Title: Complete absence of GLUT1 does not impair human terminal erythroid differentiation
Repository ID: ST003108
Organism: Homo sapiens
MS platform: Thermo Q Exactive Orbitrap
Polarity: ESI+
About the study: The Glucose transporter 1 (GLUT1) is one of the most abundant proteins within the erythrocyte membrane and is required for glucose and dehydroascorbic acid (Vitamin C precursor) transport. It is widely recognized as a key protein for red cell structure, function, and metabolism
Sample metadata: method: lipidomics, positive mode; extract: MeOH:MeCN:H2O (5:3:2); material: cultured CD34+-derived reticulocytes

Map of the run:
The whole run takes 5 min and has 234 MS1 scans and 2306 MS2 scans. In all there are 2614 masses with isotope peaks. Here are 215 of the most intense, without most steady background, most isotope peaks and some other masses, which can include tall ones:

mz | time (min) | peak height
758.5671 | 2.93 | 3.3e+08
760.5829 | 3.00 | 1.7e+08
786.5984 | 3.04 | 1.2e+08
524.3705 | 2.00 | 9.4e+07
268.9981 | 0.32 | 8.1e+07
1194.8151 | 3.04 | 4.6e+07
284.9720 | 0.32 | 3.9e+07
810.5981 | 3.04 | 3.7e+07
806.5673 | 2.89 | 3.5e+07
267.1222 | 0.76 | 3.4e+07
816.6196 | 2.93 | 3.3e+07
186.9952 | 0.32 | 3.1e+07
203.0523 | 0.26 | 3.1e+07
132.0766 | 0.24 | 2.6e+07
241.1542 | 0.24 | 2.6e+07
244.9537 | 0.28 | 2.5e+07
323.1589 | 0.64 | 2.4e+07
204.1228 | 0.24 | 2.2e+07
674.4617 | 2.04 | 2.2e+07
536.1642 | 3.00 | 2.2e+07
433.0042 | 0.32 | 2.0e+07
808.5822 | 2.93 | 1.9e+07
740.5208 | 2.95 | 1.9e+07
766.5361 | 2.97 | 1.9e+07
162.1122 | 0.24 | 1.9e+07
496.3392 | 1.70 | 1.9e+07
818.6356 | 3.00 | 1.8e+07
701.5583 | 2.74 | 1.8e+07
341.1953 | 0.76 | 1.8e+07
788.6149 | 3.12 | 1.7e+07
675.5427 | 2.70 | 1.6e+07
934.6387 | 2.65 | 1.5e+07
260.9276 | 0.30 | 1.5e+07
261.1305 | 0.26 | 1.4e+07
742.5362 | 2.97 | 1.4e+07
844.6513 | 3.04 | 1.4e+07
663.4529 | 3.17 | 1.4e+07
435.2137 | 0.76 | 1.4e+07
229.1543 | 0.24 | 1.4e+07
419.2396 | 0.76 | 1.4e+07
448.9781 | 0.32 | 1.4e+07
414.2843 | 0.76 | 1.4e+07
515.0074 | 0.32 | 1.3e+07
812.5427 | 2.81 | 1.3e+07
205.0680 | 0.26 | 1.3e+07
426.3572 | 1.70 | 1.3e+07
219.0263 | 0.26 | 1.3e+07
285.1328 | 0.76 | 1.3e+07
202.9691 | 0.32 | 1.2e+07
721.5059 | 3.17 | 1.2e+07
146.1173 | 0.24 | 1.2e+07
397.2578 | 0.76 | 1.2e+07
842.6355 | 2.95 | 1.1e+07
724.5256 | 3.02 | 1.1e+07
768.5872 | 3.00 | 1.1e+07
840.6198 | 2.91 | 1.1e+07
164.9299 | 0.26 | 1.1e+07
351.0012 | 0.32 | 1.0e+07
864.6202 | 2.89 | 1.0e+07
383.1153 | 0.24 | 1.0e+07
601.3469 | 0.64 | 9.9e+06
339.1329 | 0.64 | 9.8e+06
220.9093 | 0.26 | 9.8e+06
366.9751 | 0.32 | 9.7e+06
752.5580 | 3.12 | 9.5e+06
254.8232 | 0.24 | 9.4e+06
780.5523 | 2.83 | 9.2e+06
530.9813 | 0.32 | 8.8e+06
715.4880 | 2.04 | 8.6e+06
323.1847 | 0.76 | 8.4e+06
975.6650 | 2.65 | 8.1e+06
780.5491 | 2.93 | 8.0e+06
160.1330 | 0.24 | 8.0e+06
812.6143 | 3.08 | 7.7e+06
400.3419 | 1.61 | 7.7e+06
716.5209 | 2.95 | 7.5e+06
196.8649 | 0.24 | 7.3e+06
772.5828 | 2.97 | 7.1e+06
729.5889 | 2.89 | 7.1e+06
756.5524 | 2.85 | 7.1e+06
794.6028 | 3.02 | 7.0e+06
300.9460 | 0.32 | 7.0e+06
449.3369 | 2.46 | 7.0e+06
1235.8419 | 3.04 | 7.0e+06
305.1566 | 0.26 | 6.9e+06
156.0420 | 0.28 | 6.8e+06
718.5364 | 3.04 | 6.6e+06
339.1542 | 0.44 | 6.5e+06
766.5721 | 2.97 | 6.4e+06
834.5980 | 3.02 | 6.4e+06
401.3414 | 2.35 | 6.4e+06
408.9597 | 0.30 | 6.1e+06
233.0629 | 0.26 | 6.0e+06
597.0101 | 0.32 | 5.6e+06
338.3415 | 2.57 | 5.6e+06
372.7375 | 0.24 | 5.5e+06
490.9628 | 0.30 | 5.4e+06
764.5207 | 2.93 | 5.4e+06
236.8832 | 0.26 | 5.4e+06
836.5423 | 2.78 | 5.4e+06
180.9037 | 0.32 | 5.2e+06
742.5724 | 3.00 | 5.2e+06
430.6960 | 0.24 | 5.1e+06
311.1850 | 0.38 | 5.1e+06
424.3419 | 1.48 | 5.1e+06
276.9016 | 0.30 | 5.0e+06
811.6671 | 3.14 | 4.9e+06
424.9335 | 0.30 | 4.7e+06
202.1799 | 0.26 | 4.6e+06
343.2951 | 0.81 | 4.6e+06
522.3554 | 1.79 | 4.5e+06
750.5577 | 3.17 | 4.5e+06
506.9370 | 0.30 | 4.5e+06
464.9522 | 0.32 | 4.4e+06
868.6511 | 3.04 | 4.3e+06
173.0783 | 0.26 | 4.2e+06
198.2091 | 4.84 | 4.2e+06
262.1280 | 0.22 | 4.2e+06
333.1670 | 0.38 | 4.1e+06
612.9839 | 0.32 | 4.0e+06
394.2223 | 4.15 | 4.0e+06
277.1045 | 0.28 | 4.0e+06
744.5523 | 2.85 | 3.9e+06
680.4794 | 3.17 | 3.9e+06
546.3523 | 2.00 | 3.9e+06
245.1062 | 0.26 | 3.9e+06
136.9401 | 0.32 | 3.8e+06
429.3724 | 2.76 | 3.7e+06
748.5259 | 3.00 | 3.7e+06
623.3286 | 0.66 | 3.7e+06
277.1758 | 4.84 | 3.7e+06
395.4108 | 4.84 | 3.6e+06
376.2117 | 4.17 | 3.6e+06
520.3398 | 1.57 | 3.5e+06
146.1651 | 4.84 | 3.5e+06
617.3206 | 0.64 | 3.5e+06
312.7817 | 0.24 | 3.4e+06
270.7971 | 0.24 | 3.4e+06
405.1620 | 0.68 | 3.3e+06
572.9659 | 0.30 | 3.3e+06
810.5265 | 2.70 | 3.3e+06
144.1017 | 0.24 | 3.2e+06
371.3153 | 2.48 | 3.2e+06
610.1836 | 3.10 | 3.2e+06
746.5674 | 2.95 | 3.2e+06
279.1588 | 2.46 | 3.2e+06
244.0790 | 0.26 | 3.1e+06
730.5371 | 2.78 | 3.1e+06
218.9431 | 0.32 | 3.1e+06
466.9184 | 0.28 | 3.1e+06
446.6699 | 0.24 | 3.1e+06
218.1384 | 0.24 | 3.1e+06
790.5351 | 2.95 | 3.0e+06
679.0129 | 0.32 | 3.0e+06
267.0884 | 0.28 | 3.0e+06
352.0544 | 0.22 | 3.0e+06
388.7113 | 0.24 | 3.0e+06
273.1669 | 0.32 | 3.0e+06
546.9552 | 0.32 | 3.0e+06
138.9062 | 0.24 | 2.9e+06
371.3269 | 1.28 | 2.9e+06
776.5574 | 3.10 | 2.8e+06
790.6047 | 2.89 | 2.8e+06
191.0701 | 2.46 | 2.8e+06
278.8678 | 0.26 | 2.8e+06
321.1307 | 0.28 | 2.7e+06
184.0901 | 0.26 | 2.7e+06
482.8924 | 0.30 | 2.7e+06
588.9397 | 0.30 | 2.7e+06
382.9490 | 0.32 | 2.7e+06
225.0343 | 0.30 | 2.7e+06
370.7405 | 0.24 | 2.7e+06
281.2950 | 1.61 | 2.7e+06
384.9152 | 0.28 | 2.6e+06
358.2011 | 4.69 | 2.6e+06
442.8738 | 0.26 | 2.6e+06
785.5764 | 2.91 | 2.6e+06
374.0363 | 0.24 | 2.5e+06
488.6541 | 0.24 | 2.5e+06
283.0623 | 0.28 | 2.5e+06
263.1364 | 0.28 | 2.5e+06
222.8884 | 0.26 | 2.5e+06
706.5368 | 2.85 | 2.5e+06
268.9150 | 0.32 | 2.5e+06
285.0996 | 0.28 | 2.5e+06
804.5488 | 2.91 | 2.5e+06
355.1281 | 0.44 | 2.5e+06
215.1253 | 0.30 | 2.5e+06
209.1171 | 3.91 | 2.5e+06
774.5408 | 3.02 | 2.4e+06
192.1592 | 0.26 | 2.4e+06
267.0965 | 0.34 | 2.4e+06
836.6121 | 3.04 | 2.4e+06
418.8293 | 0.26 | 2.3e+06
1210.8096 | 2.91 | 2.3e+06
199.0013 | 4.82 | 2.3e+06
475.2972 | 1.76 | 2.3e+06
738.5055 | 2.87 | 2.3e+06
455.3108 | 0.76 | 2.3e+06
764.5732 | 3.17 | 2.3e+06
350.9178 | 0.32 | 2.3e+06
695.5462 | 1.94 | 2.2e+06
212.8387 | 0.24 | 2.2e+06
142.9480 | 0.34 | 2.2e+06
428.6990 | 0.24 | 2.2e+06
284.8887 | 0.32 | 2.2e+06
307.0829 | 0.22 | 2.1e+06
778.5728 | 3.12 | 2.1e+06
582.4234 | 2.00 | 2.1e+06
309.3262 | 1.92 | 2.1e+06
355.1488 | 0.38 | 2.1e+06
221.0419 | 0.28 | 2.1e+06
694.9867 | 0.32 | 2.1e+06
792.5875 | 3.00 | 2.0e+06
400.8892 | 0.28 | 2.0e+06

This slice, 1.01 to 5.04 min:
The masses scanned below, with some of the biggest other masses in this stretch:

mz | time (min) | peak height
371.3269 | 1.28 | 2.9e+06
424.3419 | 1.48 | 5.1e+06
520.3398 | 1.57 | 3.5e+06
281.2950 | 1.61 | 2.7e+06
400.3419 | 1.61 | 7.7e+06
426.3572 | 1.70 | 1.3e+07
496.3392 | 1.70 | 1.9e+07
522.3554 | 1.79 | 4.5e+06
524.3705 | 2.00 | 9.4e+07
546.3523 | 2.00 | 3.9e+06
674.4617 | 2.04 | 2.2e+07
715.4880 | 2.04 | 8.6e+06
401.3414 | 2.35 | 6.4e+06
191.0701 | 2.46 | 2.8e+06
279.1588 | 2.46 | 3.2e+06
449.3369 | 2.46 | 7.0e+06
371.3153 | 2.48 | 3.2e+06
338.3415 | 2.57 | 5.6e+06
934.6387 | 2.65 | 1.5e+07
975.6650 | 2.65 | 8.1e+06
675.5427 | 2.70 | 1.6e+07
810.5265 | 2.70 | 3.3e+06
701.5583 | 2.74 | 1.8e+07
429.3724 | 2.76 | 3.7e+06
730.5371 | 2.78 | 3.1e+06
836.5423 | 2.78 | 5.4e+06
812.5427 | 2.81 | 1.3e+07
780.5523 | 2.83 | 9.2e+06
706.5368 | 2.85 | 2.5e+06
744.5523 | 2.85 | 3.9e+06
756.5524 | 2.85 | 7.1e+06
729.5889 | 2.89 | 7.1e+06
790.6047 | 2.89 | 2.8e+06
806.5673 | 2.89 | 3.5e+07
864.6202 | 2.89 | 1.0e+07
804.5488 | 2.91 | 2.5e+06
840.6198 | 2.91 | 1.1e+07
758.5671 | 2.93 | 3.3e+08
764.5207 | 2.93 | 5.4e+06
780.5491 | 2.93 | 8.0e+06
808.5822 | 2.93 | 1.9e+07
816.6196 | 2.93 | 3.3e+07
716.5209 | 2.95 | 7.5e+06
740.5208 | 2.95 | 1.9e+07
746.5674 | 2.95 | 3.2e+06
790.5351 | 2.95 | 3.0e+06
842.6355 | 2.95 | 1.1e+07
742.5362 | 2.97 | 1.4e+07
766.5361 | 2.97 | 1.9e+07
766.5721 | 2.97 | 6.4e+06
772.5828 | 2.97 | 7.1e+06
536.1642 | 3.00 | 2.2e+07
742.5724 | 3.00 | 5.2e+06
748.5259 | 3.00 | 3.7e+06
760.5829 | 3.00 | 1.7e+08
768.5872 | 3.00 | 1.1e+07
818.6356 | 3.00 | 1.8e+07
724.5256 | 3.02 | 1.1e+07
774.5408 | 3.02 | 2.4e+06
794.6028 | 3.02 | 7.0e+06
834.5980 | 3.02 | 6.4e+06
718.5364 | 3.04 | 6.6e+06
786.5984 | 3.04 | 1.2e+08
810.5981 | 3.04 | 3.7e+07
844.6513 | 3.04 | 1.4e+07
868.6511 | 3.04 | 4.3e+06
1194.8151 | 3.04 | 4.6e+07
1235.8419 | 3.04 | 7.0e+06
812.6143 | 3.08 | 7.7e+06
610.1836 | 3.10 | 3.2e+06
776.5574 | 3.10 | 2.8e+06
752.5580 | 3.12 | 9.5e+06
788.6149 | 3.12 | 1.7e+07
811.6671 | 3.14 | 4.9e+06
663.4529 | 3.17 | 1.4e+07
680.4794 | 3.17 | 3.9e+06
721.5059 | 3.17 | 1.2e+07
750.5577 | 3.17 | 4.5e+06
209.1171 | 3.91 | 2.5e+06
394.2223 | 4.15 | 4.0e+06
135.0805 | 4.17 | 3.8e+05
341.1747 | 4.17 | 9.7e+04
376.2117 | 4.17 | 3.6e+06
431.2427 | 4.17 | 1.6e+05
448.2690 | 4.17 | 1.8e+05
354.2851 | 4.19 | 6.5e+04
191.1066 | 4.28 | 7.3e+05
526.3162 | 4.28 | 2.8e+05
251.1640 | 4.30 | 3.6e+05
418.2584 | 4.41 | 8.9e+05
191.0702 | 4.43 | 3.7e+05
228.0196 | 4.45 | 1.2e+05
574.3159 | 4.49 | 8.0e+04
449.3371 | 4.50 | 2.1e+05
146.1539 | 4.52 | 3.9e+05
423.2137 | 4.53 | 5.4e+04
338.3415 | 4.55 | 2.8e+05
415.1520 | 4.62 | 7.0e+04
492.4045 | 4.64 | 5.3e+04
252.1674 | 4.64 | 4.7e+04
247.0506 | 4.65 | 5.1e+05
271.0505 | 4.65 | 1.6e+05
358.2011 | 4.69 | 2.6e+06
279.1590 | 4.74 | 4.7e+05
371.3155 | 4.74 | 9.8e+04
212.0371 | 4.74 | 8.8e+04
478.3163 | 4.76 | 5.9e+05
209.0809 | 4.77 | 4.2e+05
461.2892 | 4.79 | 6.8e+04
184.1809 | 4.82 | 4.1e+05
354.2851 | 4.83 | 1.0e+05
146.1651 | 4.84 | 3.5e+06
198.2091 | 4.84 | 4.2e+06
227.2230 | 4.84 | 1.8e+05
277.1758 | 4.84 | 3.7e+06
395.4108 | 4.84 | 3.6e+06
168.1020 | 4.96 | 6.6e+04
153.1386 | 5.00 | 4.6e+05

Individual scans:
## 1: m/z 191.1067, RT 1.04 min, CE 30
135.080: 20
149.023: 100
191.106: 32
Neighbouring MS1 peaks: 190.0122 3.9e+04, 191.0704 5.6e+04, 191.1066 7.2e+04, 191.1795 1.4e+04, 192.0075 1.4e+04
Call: The ion is C12H15O2+. Another ion of the same compound would help confirm this. Some main peaks are unassigned, so the spectrum may be mixed. The spectrum may be mixed.

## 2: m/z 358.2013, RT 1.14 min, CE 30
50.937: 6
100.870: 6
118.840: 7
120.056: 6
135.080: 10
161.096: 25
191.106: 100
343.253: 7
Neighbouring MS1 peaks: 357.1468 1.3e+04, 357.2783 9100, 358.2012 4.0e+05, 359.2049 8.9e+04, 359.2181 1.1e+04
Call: Likely Bisphenol A diglycidyl ether, CC(C)(c1ccc(OCC2CO2)cc1)c1ccc(OCC2CO2)cc1 (C21H24O4, [M+NH4]+). (p = 0.87). Class: Benzene and substituted derivatives. This scan alone may not settle the call.
Peak assignments: 191.106 C12H15O2+ (*C(C)(C)c1ccc(OCC2CO2)cc1) | 161.096 C11H13O+ | 135.080 C9H11O+
Structure candidates for C21H24O4 [M+NH4]+, most likely first: Bisphenol A diglycidyl ether, CC(C)(c1ccc(OCC2CO2)cc1)c1ccc(OCC2CO2)cc1 87% | not listed 13%

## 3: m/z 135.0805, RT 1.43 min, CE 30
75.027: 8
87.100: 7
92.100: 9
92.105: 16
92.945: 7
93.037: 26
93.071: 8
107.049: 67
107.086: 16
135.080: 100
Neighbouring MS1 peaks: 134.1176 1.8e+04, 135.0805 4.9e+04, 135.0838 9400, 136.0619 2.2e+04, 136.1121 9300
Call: The ion is C9H11O+. This scan alone may not settle the call. (p = 0.98).
Peak assignments: 135.080 C9H11O+ precursor | 107.086 C8H11+ | 107.049 C7H7O+ | 93.071 C7H9+
Structure candidates for C9H10O [M+H]+, most likely first: 2-methyl-7-methylidenecyclohepta-3,5-dien-1-one, C=C1C=CC=CC(C)C1=O 7% | 2-allylphenol, C=CCc1ccccc1O 4% | 6-prop-1-enylcyclohexa-2,4-dien-1-one, CC=CC1C=CC=CC1=O 3% | not listed 86%

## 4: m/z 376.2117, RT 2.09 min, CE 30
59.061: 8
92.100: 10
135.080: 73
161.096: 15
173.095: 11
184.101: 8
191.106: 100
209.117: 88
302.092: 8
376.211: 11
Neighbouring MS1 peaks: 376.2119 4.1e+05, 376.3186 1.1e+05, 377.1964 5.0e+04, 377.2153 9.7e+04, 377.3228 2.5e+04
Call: Likely Bisphenol A (2,3-dihydroxypropyl) glycidyl ether, CC(C)(c1ccc(OCC(O)CO)cc1)c1ccc(OCC2CO2)cc1 (C21H26O5, [M+NH4]+). (p = 0.88). Class: Benzene and substituted derivatives.
Peak assignments: 376.211 C21H30NO5+ precursor | 209.117 C12H17O3+ (*C(C)(C)c1ccc(OCC(O)CO)cc1) | 191.106 C12H15O2+ (*C(C)(C)c1ccc(OCC2CO2)cc1) | 161.096 C11H13O+ | 135.080 C9H11O+
Structure candidates for C21H26O5 [M+NH4]+, most likely first: Bisphenol A (2,3-dihydroxypropyl) glycidyl ether, CC(C)(c1ccc(OCC(O)CO)cc1)c1ccc(OCC2CO2)cc1 88% | not listed 12%

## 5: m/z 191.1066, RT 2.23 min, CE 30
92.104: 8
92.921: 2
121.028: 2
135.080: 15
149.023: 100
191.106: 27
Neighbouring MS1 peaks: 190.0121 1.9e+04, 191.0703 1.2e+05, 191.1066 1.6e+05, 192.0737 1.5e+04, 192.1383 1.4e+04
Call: The ion is C12H15O2+. Another ion of the same compound would help confirm this. Some main peaks are unassigned, so the spectrum may be mixed.

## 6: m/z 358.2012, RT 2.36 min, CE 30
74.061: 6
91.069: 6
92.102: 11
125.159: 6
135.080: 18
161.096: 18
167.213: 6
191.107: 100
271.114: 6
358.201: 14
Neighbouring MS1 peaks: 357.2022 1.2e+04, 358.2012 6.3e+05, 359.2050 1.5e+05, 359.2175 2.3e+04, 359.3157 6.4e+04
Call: Tentatively Bisphenol A diglycidyl ether, CC(C)(c1ccc(OCC2CO2)cc1)c1ccc(OCC2CO2)cc1 (C21H24O4, [M+NH4]+). This scan alone may not settle the call. (p = 0.67).
Peak assignments: 358.201 C21H28NO4+ precursor | 191.107 C12H15O2+ | 161.096 C11H13O+ | 135.080 C9H11O+
Structure candidates for C21H24O4 [M+NH4]+, most likely first: Bisphenol A diglycidyl ether, CC(C)(c1ccc(OCC2CO2)cc1)c1ccc(OCC2CO2)cc1 67% | CC(C)(c1ccc(OCC2CO2)cc1)c1ccc(OC2COC2)cc1 5% | CC(C)(c1ccc(OCC2CO2)cc1)c1ccc(OC2CCO2)cc1 3% | CC1(Oc2ccc(C(C)(C)c3ccc(OC4(C)CO4)cc3)cc2)CO1 3% | not listed 22%

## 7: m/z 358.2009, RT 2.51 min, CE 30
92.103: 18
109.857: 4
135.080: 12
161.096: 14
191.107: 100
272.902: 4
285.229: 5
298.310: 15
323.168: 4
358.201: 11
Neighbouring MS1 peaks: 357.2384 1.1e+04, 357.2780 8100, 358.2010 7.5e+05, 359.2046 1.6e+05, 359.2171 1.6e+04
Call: Likely Bisphenol A diglycidyl ether, CC(C)(c1ccc(OCC2CO2)cc1)c1ccc(OCC2CO2)cc1 (C21H24O4, [M+NH4]+). (p = 0.84). Class: Benzene and substituted derivatives. This scan alone may not settle the call.
Peak assignments: 358.201 C21H28NO4+ precursor | 191.107 C12H15O2+ (*C(C)(C)c1ccc(OCC2CO2)cc1) | 135.080 C9H11O+
Structure candidates for C21H24O4 [M+NH4]+, most likely first: Bisphenol A diglycidyl ether, CC(C)(c1ccc(OCC2CO2)cc1)c1ccc(OCC2CO2)cc1 84% | not listed 16%

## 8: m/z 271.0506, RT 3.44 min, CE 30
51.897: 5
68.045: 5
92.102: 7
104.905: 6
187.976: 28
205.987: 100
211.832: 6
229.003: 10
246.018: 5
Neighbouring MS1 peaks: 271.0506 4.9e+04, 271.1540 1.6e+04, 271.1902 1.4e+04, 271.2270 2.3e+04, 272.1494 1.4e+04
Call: Reads as inorganic or metal-containing ion. (p = 0.80) The spectrum may be mixed.

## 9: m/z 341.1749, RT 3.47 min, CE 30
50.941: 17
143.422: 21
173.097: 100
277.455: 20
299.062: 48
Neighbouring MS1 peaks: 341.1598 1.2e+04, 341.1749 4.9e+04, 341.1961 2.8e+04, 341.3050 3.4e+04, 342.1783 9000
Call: Ion formula probably C21H25O4+. Some main peaks are unassigned, so the spectrum may be mixed. The spectrum may be mixed.

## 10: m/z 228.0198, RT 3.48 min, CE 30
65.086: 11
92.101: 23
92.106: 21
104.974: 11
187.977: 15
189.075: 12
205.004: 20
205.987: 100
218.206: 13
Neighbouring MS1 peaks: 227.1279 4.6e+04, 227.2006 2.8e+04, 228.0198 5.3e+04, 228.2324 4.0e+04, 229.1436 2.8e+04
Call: Reads as inorganic or metal-containing ion. (p = 0.80) The spectrum may be mixed.

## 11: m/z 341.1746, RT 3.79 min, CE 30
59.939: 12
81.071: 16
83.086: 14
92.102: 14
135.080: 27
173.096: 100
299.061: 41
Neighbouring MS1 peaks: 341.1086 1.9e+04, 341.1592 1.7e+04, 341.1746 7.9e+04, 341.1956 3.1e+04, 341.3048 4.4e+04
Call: Tentatively Bisphenol A diglycidyl ether, CC(C)(c1ccc(OCC2CO2)cc1)c1ccc(OCC2CO2)cc1 (C21H24O4, [M+H]+). (p = 0.58) The spectrum may be mixed.
Peak assignments: 173.096 C12H13O+ | 135.080 C9H11O+ | 83.086 C6H11+ | 81.071 C6H9+
Structure candidates, most likely first: Bisphenol A diglycidyl ether, CC(C)(c1ccc(OCC2CO2)cc1)c1ccc(OCC2CO2)cc1 as [M+H]+ 58% | C#CCOc1ccc(C(C)(C)c2ccc(OCC(O)CO)cc2)cc1 as [M+H]+ 5% | Bisphenol A (2,3-dihydroxypropyl) glycidyl ether, CC(C)(c1ccc(OCC(O)CO)cc1)c1ccc(OCC2CO2)cc1 as [M+H-H2O]+ 5% | not listed 32%

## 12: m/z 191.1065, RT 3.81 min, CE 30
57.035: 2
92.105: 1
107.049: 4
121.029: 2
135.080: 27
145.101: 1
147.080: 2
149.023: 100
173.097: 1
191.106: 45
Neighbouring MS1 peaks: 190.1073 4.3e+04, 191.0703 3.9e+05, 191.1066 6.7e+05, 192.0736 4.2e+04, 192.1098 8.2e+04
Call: The ion is C12H15O2+. Another ion of the same compound would help confirm this. Some main peaks are unassigned, so the spectrum may be mixed.

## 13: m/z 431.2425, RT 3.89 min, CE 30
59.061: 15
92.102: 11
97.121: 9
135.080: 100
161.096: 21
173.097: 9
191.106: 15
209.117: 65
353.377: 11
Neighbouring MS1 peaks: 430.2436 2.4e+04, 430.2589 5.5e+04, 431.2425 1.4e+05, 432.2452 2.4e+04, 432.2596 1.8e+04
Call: Likely formula C25H34O6 ([M+H]+, ion C25H35O6+). (p = 0.76).
Peak assignments: 209.117 C12H17O3+ | 173.097 C12H13O+ | 161.096 C11H13O+ | 135.080 C9H11O+

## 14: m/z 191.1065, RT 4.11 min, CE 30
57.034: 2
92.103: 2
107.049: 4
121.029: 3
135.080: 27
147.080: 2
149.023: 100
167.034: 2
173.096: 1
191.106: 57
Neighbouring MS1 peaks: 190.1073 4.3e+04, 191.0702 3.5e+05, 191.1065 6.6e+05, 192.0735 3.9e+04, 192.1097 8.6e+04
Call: The ion is C12H15O2+. Another ion of the same compound would help confirm this. Some main peaks are unassigned, so the spectrum may be mixed.

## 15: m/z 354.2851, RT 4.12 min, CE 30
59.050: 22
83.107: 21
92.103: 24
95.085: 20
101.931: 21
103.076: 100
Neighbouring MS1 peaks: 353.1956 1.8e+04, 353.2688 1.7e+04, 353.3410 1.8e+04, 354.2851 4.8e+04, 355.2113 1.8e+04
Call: Ion formula probably C17H40NO6+. (p = 0.71) The spectrum may be mixed.
Peak assignments: 103.076 C5H11O2+ | 95.085 C7H11+ | 59.050 C3H7O+
Structure candidates for C17H36O6 [M+NH4]+, most likely first: CCCCCCOCCOCCOCCOCCOCCOC 13% | 1,7-bis[2-(2-methoxyethoxy)ethoxy]heptane, COCCOCCOCCCCCCCOCCOCCOC 3% | not listed 84%

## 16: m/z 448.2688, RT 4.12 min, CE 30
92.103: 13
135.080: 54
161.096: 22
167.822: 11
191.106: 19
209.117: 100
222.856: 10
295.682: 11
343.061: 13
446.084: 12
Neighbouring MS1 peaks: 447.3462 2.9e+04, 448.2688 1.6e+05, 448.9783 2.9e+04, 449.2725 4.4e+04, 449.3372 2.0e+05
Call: This mass peaks at the same time as that of scan 13, and the two masses fit one molecule, C25H34O6, as [M+H]+ there and [M+NH4]+ here. So this ion is probably C25H38NO6+.
Peak assignments: 209.117 C12H17O3+ | 191.106 C12H15O2+ | 161.096 C11H13O+ | 135.080 C9H11O+

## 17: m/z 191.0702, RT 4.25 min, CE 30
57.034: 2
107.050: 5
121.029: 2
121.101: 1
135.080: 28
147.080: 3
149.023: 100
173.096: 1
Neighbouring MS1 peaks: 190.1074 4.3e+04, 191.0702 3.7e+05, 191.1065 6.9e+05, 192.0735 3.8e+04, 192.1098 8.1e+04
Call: The ion is C11H11O3+. (p = 0.96).
Peak assignments: 149.023 C8H5O3+ | 135.080 C9H11O+ | 107.050 C7H7O+
Structure candidates for C11H12O4 [M+H-H2O]+, most likely first: 2-propoxycarbonylbenzoic acid, CCCOC(=O)c1ccccc1C(=O)O 34% | not listed 66%

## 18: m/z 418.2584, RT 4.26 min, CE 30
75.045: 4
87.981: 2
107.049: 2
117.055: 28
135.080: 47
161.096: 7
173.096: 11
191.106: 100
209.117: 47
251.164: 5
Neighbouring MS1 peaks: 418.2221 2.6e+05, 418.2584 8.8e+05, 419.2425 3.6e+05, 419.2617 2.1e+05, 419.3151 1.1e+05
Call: Likely formula C24H32O5 ([M+NH4]+, ion C24H36NO5+). (p = 0.99).
Peak assignments: 209.117 C12H17O3+ | 191.106 C12H15O2+ | 173.096 C12H13O+ | 161.096 C11H13O+ | 135.080 C9H11O+ | 117.055 C5H9O3+
Structure candidates for C24H32O5 [M+NH4]+, most likely first: CCCOCC(O)COc1ccc(C(C)(C)c2ccc(OCC3CO3)cc2)cc1 27% | CC(C)OCC(O)COc1ccc(C(C)(C)c2ccc(OCC3CO3)cc2)cc1 (in silico) 16% | not listed 57%

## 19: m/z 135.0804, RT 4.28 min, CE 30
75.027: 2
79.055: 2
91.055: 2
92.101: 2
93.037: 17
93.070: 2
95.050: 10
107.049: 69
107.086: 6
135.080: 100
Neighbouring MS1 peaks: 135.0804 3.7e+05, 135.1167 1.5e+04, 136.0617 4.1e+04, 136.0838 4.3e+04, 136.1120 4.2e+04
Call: This mass peaks at the same time as that of scan 4, which has this ion among its fragments, so it may be a piece broken off in the ion source. From this scan alone: The ion is C9H11O+. (p = 1.00).
Peak assignments: 135.080 C9H11O+ precursor | 107.086 C8H11+ | 107.049 C7H7O+ | 95.050 C6H7O+

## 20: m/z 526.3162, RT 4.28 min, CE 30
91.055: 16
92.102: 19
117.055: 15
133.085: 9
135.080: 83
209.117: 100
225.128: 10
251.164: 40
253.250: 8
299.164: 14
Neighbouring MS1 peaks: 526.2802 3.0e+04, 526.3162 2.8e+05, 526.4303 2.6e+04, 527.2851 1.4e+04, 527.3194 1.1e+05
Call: Likely formula C31H40O6 ([M+NH4]+, ion C31H44NO6+). (p = 0.92). Class: Benzene and substituted derivatives.
Peak assignments: 299.164 C19H23O3+ | 251.164 C15H23O3+ | 225.128 C16H17O+ | 209.117 C12H17O3+ | 135.080 C9H11O+ | 117.055 C5H9O3+ | 91.055 C7H7+
Structure candidates for C31H40O6 [M+NH4]+, most likely first: CC(C)OCC(O)COc1ccc(C(C)(C)c2ccc(OCC(O)COCc3ccccc3)cc2)cc1 (in silico) 21% | not listed 79%

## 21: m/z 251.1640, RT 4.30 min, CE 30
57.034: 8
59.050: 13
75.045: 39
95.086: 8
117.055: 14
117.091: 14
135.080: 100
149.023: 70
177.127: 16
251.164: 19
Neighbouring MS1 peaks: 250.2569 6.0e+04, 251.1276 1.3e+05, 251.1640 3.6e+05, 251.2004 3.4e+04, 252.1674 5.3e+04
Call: The ion is C15H23O3+. May be an in-source fragment. (p = 0.99).
Peak assignments: 251.164 C15H23O3+ precursor | 177.127 C12H17O+ | 135.080 C9H11O+ | 117.091 C6H13O2+ | 117.055 C5H9O3+ | 95.086 C7H11+ | 75.045 C3H7O2+ | 59.050 C3H7O+ | 57.034 C3H5O+

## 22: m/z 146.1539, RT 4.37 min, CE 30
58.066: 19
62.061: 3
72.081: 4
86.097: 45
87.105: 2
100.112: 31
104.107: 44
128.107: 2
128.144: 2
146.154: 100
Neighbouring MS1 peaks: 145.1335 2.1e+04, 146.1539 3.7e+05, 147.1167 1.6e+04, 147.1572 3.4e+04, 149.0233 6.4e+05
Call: The ion is C8H20NO+. (p = 1.00).
Peak assignments: 146.154 C8H20NO+ precursor | 128.144 C8H18N+ | 104.107 C5H14NO+ | 100.112 C6H14N+ | 86.097 C5H12N+ | 72.081 C4H10N+ | 62.061 C2H8NO+ | 58.066 C3H8N+

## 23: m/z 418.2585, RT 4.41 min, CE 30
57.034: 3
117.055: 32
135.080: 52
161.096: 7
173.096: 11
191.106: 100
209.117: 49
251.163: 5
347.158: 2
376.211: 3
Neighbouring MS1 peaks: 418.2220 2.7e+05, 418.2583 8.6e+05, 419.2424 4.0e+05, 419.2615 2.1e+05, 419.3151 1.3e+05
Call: Likely formula C24H32O5 ([M+NH4]+, ion C24H36NO5+). (p = 0.99). Class: Benzene and substituted derivatives.
Peak assignments: 209.117 C12H17O3+ | 191.106 C12H15O2+ | 173.096 C12H13O+ | 161.096 C11H13O+ | 135.080 C9H11O+ | 117.055 C5H9O3+
Structure candidates for C24H32O5 [M+NH4]+, most likely first: CCCOCC(O)COc1ccc(C(C)(C)c2ccc(OCC3CO3)cc2)cc1 27% | CC(C)OCC(O)COc1ccc(C(C)(C)c2ccc(OCC3CO3)cc2)cc1 (in silico) 16% | not listed 57%

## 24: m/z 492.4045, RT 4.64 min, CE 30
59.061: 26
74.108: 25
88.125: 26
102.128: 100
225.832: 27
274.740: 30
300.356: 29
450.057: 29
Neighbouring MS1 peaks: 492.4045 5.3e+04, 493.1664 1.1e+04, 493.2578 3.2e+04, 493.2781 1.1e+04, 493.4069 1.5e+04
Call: Ion formula probably C30H54NO4+. Some main peaks are unassigned, so the spectrum may be mixed.

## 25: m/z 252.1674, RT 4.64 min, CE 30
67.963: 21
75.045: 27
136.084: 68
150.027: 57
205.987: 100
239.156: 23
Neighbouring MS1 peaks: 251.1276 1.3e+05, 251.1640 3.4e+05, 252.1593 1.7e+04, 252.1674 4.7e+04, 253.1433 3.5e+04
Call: The ion is C15H23O3+. What was isolated is the M+1 isotope of that ion. The spectrum may be mixed.

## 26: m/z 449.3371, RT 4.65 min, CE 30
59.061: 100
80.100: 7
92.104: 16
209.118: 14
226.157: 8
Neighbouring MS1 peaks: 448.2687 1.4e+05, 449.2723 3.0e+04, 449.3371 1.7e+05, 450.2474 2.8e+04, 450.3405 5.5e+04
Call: Ion formula probably C26H45N2O4+. This scan alone may not settle the call. (p = 0.84).
Peak assignments: 209.118 C12H17O3+ | 59.061 C2H7N2+

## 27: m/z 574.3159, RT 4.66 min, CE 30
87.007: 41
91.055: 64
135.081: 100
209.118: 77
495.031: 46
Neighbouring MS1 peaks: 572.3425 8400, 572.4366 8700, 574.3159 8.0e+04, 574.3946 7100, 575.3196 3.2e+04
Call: Tentatively CC(C)(c1ccc(OCC(O)COCc2ccccc2)cc1)c1ccc(OCC(O)COCc2ccccc2)cc1 (C35H40O6, [M+NH4]+). (p = 0.66). Class: Benzene and substituted derivatives. This scan alone may not settle the call.
Peak assignments: 209.118 C12H17O3+ | 135.081 C9H11O+ | 91.055 C7H7+ | 87.007 C3H3O3+
Structure candidates for C35H40O6 [M+NH4]+, most likely first: CC(C)(c1ccc(OCC(O)COCc2ccccc2)cc1)c1ccc(OCC(O)COCc2ccccc2)cc1 66% | not listed 34%

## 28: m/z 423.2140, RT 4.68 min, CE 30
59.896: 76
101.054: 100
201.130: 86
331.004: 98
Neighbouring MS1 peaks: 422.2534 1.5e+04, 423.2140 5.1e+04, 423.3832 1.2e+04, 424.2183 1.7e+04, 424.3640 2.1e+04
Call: The ion is C24H32NaO5+. Another ion of the same compound would help confirm this. Some main peaks are unassigned, so the spectrum may be mixed. The spectrum may be mixed.

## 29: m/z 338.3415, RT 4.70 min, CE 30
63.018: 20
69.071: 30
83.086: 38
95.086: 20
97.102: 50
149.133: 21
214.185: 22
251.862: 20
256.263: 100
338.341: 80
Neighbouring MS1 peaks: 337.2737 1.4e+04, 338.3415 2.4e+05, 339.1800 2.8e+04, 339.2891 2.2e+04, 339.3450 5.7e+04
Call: Ion formula probably C22H44NO+.

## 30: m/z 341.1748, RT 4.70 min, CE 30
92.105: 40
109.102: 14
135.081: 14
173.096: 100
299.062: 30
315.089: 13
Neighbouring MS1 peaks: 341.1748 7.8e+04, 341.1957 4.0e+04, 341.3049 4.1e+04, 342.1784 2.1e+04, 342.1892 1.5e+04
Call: Likely Bisphenol A diglycidyl ether, CC(C)(c1ccc(OCC2CO2)cc1)c1ccc(OCC2CO2)cc1 (C21H24O4, [M+H]+). (p = 0.84) The spectrum may be mixed.
Peak assignments: 173.096 C12H13O+ | 135.081 C9H11O+ | 109.102 C8H13+
Structure candidates, most likely first: Bisphenol A diglycidyl ether, CC(C)(c1ccc(OCC2CO2)cc1)c1ccc(OCC2CO2)cc1 as [M+H]+ 84% | Bisphenol A (2,3-dihydroxypropyl) glycidyl ether, CC(C)(c1ccc(OCC(O)CO)cc1)c1ccc(OCC2CO2)cc1 as [M+H-H2O]+ 3% | not listed 13%

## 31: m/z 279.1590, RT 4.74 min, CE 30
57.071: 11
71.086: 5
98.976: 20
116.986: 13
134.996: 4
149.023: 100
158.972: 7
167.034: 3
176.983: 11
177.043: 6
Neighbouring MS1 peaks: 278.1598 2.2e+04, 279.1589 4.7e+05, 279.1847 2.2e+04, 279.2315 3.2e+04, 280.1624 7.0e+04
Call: Tentatively MEHP, CCCCC(CC)COC(=O)c1ccccc1C(=O)O (C16H22O4, [M+H]+). (p = 0.55).
Peak assignments: 149.023 C8H5O3+ | 71.086 C5H11+ | 57.071 C4H9+
Structure candidates for C16H22O4 [M+H]+, most likely first: MEHP, CCCCC(CC)COC(=O)c1ccccc1C(=O)O 55% | Dibutyl phthalate, CCCCOC(=O)c1ccccc1C(=O)OCCCC 8% | Octyl hydrogen phthalate, CCCCCCCCOC(=O)c1ccccc1C(=O)O 6% | Diisobutyl phthalate, CC(C)COC(=O)c1ccccc1C(=O)OCC(C)C 4% | not listed 27%

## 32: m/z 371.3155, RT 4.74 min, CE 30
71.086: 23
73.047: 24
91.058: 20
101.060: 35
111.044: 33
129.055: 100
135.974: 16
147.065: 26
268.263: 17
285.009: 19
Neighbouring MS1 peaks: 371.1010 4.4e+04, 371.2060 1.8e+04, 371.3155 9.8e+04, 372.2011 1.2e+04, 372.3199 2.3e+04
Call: Likely Di(2-ethylhexyl) adipate, CCCCC(CC)COC(=O)CCCCC(=O)OCC(CC)CCCC (C22H42O4, [M+H]+). (p = 0.85) Class: Fatty Acyls. The spectrum may be mixed.
Peak assignments: 147.065 C6H11O4+ | 129.055 C6H9O3+ | 111.044 C6H7O2+ | 101.060 C5H9O2+ | 71.086 C5H11+
Structure candidates for C22H42O4 [M+H]+, most likely first: Di(2-ethylhexyl) adipate, CCCCC(CC)COC(=O)CCCCC(=O)OCC(CC)CCCC 85% | not listed 15%

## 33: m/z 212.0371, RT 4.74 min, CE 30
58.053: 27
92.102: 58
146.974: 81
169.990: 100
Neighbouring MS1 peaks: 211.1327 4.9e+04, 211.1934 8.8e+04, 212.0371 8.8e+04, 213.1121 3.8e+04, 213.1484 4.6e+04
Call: Probably not a sample metabolite as such: iron adduct ion, FeC8H14NO2+. This scan alone may not settle the call. (p = 0.70)

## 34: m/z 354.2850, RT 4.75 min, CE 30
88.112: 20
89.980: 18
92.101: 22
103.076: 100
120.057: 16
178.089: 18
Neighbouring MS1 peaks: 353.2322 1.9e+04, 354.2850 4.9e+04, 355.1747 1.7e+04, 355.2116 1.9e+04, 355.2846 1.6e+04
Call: Ion formula probably C17H40NO6+. This scan alone may not settle the call. (p = 0.69).
Peak assignments: 120.057 C8H8O+• | 103.076 C5H11O2+

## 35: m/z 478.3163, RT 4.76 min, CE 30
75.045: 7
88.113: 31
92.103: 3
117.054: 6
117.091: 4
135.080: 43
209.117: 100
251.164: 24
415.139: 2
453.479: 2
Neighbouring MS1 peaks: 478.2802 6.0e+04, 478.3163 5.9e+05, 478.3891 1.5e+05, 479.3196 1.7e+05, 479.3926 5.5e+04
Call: Ion formula probably C27H44NO6+. (p = 0.81).
Peak assignments: 209.117 C12H17O3+ | 135.080 C9H11O+ | 117.091 C6H13O2+ | 117.054 C5H9O3+ | 75.045 C3H7O2+

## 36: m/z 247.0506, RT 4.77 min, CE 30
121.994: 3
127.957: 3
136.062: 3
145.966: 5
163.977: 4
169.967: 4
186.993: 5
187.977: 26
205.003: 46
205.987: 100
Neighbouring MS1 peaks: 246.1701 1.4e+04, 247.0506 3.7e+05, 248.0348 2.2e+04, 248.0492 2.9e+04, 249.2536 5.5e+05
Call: Reads as inorganic or metal-containing ion. (p = 0.80)

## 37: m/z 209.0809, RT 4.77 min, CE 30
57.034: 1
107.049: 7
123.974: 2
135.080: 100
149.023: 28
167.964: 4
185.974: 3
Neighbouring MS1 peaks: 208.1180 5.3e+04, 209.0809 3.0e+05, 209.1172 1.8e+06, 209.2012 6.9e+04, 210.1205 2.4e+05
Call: Likely formula C11H12O4 ([M+H]+, ion C11H13O4+). (p = 0.79) The spectrum may be mixed.
Peak assignments: 149.023 C8H5O3+ | 135.080 C9H11O+ | 107.049 C7H7O+

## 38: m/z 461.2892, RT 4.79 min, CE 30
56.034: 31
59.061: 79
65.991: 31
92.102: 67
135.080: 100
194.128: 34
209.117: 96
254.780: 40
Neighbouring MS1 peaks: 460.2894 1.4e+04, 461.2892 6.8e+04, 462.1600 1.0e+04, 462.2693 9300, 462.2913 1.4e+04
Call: Ion formula probably C27H41O6+. Another ion of the same compound would help confirm this. Some main peaks are unassigned, so the spectrum may be mixed.

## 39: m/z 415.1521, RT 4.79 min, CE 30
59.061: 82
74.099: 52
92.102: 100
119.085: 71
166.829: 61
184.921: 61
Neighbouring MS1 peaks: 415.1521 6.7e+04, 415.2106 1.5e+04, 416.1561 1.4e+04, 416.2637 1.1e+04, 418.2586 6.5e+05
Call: The ion is C21H28KO6+. Another ion of the same compound would help confirm this. Some main peaks are unassigned, so the spectrum may be mixed.

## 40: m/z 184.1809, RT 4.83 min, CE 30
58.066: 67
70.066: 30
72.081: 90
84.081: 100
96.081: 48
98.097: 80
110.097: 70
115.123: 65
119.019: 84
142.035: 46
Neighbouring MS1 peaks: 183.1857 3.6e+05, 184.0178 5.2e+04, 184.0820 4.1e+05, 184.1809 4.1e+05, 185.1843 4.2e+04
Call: The ion is C10H22N3+. (p = 1.00).
Peak assignments: 115.123 C6H15N2+ | 110.097 C7H12N+ | 98.097 C6H12N+ | 96.081 C6H10N+ | 84.081 C5H10N+ | 72.081 C4H10N+ | 70.066 C4H8N+ | 58.066 C3H8N+

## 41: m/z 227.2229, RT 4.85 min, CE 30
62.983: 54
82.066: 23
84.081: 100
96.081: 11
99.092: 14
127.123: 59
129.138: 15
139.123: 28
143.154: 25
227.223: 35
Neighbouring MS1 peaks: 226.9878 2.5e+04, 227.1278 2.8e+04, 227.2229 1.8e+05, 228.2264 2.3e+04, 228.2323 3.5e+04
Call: Likely formula C12H26N4 ([M+H]+, ion C12H27N4+). (p = 0.88).
Peak assignments: 227.223 C12H27N4+ precursor | 143.154 C8H19N2+ | 139.123 C8H15N2+ | 129.138 C7H17N2+ | 127.123 C7H15N2+ | 99.092 C5H11N2+ | 96.081 C6H10N+ | 84.081 C5H10N+ | 82.066 C5H8N+
Structure candidates for C12H26N4 [M+H]+, most likely first: 1,5,9,13-tetrazacyclohexadec-13-ene, C1=NCCCNCCCNCCCNCC1 11% | 1,4,8,11-tetrazabicyclo[6.6.2]hexadecane, C1CNCCN2CCCNCCN(C1)CC2 8% | 1,5,8,12-tetrazabicyclo[10.2.2]hexadecane, C1CNCCNCCCN2CCN(C1)CC2 4% | not listed 77%

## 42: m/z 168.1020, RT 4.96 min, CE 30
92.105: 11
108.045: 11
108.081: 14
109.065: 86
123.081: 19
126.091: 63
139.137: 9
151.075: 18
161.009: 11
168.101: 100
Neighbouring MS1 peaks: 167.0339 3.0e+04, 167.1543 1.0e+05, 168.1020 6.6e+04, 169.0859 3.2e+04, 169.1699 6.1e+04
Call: Likely formula C9H13NO2 ([M+H]+, ion C9H14NO2+). (p = 0.74).
Peak assignments: 168.101 C9H14NO2+ precursor | 151.075 C9H11O2+ | 126.091 C7H12NO+ | 123.081 C8H11O+ | 109.065 C7H9O+ | 108.081 C7H10N+ | 108.045 C6H6NO+
Structure candidates, most likely first: Azaspirodecanedione, O=C1CC2(CCCC2)CC(=O)N1 as [M+H]+ 33% | p-Tolyl acetate, CC(=O)Oc1ccc(C)cc1 as [M+NH4]+ 12% | o-Tolyl acetate, CC(=O)Oc1ccccc1C as [M+NH4]+ 4% | not listed 51%

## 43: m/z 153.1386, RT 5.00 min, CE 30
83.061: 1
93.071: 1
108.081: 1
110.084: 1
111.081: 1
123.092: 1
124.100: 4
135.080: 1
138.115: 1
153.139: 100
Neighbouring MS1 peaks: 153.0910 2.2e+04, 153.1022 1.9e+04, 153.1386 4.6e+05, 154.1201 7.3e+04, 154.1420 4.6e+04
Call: The ion is C9H17N2+. (p = 0.97).
Peak assignments: 153.139 C9H17N2+ precursor | 123.092 C7H11N2+ | 108.081 C7H10N+ | 93.071 C7H9+ | 83.061 C4H7N2+

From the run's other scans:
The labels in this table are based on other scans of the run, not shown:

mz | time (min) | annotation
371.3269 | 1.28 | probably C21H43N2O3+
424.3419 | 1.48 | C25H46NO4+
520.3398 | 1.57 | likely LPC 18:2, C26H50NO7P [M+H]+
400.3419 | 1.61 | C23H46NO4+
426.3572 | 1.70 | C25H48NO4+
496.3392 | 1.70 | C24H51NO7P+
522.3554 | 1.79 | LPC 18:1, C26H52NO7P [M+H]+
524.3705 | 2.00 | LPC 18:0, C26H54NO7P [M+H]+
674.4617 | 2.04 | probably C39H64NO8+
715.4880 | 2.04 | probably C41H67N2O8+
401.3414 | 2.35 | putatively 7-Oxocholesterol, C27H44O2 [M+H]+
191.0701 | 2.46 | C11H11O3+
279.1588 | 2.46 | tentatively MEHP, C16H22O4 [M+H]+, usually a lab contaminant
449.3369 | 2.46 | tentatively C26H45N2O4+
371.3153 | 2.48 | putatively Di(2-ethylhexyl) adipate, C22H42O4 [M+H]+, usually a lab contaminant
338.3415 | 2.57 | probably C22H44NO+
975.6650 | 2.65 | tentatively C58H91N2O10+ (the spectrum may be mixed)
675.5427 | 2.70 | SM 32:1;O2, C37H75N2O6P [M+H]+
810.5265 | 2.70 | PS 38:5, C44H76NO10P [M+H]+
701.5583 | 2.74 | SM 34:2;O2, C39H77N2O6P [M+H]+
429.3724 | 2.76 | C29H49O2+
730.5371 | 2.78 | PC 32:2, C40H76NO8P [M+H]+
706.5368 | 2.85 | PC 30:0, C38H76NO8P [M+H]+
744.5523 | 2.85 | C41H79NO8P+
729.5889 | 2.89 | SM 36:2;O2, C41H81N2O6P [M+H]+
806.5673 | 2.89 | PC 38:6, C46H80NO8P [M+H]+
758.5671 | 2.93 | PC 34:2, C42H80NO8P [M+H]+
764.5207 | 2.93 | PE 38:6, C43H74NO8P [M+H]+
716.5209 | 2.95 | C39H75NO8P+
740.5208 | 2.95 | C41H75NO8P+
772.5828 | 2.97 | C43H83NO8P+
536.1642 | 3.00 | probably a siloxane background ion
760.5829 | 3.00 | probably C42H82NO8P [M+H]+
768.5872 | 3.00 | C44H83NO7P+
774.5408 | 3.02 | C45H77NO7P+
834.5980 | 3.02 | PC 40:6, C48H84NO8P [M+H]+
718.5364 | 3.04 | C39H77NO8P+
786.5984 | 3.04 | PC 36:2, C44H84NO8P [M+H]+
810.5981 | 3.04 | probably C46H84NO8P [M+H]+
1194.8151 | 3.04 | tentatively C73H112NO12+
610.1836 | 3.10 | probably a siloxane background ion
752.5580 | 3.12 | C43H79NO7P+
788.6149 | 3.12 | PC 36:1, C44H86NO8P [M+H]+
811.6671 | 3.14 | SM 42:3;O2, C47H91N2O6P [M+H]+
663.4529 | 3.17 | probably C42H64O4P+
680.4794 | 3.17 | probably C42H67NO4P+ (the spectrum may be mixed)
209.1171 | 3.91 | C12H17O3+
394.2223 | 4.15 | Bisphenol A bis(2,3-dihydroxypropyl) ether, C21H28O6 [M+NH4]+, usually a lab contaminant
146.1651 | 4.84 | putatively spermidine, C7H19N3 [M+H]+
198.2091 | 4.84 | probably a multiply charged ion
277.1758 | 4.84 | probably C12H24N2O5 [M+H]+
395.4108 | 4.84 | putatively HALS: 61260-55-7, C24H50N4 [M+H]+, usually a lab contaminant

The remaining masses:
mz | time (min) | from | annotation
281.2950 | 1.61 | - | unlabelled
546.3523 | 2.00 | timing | probably [M+Na]+ of the molecule that gives 524.3705 (LPC 18:0)
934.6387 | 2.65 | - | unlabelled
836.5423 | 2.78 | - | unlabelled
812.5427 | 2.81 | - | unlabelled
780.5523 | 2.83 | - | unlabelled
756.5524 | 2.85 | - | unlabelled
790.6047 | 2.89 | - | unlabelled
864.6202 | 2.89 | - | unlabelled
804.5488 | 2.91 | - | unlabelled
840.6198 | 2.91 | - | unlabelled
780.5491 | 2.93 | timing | probably [M+Na]+ of the molecule that gives 758.5671 (PC 34:2)
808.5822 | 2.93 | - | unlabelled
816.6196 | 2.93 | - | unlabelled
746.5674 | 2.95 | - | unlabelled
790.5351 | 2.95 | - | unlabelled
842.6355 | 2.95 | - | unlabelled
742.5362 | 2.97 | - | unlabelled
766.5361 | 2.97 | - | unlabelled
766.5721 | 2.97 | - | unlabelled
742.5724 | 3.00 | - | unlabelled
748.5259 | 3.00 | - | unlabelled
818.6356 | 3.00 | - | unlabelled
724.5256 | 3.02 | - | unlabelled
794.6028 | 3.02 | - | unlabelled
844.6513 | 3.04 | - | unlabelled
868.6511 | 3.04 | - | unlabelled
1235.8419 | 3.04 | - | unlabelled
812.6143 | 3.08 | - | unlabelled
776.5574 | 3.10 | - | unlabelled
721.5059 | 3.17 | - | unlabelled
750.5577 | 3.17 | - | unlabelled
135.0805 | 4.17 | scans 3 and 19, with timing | C9H11O+, probably an in-source fragment of the molecule that gives 376.2117 (C21H26O5), usually a lab contaminant
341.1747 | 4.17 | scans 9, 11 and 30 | likely Bisphenol A diglycidyl ether, C21H24O4 [M+H]+ (the spectrum may be mixed), usually a lab contaminant
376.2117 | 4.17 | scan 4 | likely Bisphenol A (2,3-dihydroxypropyl) glycidyl ether, C21H26O5 [M+NH4]+, usually a lab contaminant
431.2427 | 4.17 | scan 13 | probably C25H34O6 [M+H]+
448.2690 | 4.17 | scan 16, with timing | probably [M+NH4]+ of the molecule that gives 431.2427 (C25H34O6)
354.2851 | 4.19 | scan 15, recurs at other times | tentatively C17H40NO6+ (the spectrum may be mixed) (perhaps background, or a peak's tail)
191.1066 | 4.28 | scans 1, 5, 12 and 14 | probably C12H15O2+ (the spectrum may be mixed)
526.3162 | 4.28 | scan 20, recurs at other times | probably C31H40O6 [M+NH4]+ (perhaps background, or a peak's tail)
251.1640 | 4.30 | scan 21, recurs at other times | C15H23O3+ (perhaps background, or a peak's tail)
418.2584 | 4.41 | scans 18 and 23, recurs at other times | probably C24H32O5 [M+NH4]+ (perhaps background, or a peak's tail)
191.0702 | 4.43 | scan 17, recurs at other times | C11H11O3+ (perhaps background, or a peak's tail)
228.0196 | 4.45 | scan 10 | probably an inorganic or metal-containing ion
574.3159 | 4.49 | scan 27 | tentatively CC(C)(c1ccc(OCC(O)COCc2ccccc2)cc1)c1ccc(OCC(O)COCc2ccccc2)cc1, C35H40O6 [M+NH4]+
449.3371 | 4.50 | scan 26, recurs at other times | tentatively C26H45N2O4+ (perhaps background, or a peak's tail)
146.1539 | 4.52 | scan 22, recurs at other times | C8H20NO+ (perhaps background, or a peak's tail)
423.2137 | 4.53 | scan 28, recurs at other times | probably C24H32NaO5+ (the spectrum may be mixed) (perhaps background, or a peak's tail)
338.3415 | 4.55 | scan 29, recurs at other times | tentatively C22H44NO+ (perhaps background, or a peak's tail)
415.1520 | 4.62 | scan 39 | probably C21H28KO6+ (the spectrum may be mixed)
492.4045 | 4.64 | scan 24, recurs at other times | tentatively C30H54NO4+ (the spectrum may be mixed) (perhaps background, or a peak's tail)
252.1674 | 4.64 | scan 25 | perhaps an isotope peak of C15H23O3+
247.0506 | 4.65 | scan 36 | probably an inorganic or metal-containing ion
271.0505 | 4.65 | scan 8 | probably an inorganic or metal-containing ion
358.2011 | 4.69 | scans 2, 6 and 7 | likely Bisphenol A diglycidyl ether, C21H24O4 [M+NH4]+, usually a lab contaminant
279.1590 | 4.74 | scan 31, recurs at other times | tentatively MEHP, C16H22O4 [M+H]+, usually a lab contaminant (perhaps background, or a peak's tail)
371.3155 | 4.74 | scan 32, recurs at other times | likely Di(2-ethylhexyl) adipate, C22H42O4 [M+H]+ (the spectrum may be mixed), usually a lab contaminant (perhaps background, or a peak's tail)
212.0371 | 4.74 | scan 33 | probably an iron adduct ion
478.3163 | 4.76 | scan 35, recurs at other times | tentatively C27H44NO6+ (perhaps background, or a peak's tail)
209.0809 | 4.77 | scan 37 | probably C11H12O4 [M+H]+ (the spectrum may be mixed)
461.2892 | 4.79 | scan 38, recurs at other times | tentatively C27H41O6+ (the spectrum may be mixed) (perhaps background, or a peak's tail)
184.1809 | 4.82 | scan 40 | C10H22N3+
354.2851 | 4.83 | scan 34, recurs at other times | tentatively C17H40NO6+ (perhaps background, or a peak's tail)
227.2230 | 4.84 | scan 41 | probably C12H26N4 [M+H]+
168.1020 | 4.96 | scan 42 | probably C9H13NO2 [M+H]+
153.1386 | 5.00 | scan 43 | C9H17N2+

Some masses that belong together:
- At 2.00 min, 2 masses probably come from one molecule, LPC 18:0 (C26H54NO7P): 524.3705 [M+H]+ and 546.3523 [M+Na]+.
- At 2.93 min, 2 masses probably come from one molecule, PC 34:2 (C42H80NO8P): 758.5671 [M+H]+ and 780.5491 [M+Na]+.
- At 4.17 min, 2 masses probably come from one molecule, likely Bisphenol A (2,3-dihydroxypropyl) glycidyl ether (C21H26O5), usually a lab contaminant: 376.2117 [M+NH4]+ and 135.0805 fragment.
- At 4.17 min, 2 masses probably come from one molecule, C25H34O6: 431.2427 [M+H]+ and 448.2690 [M+NH4]+.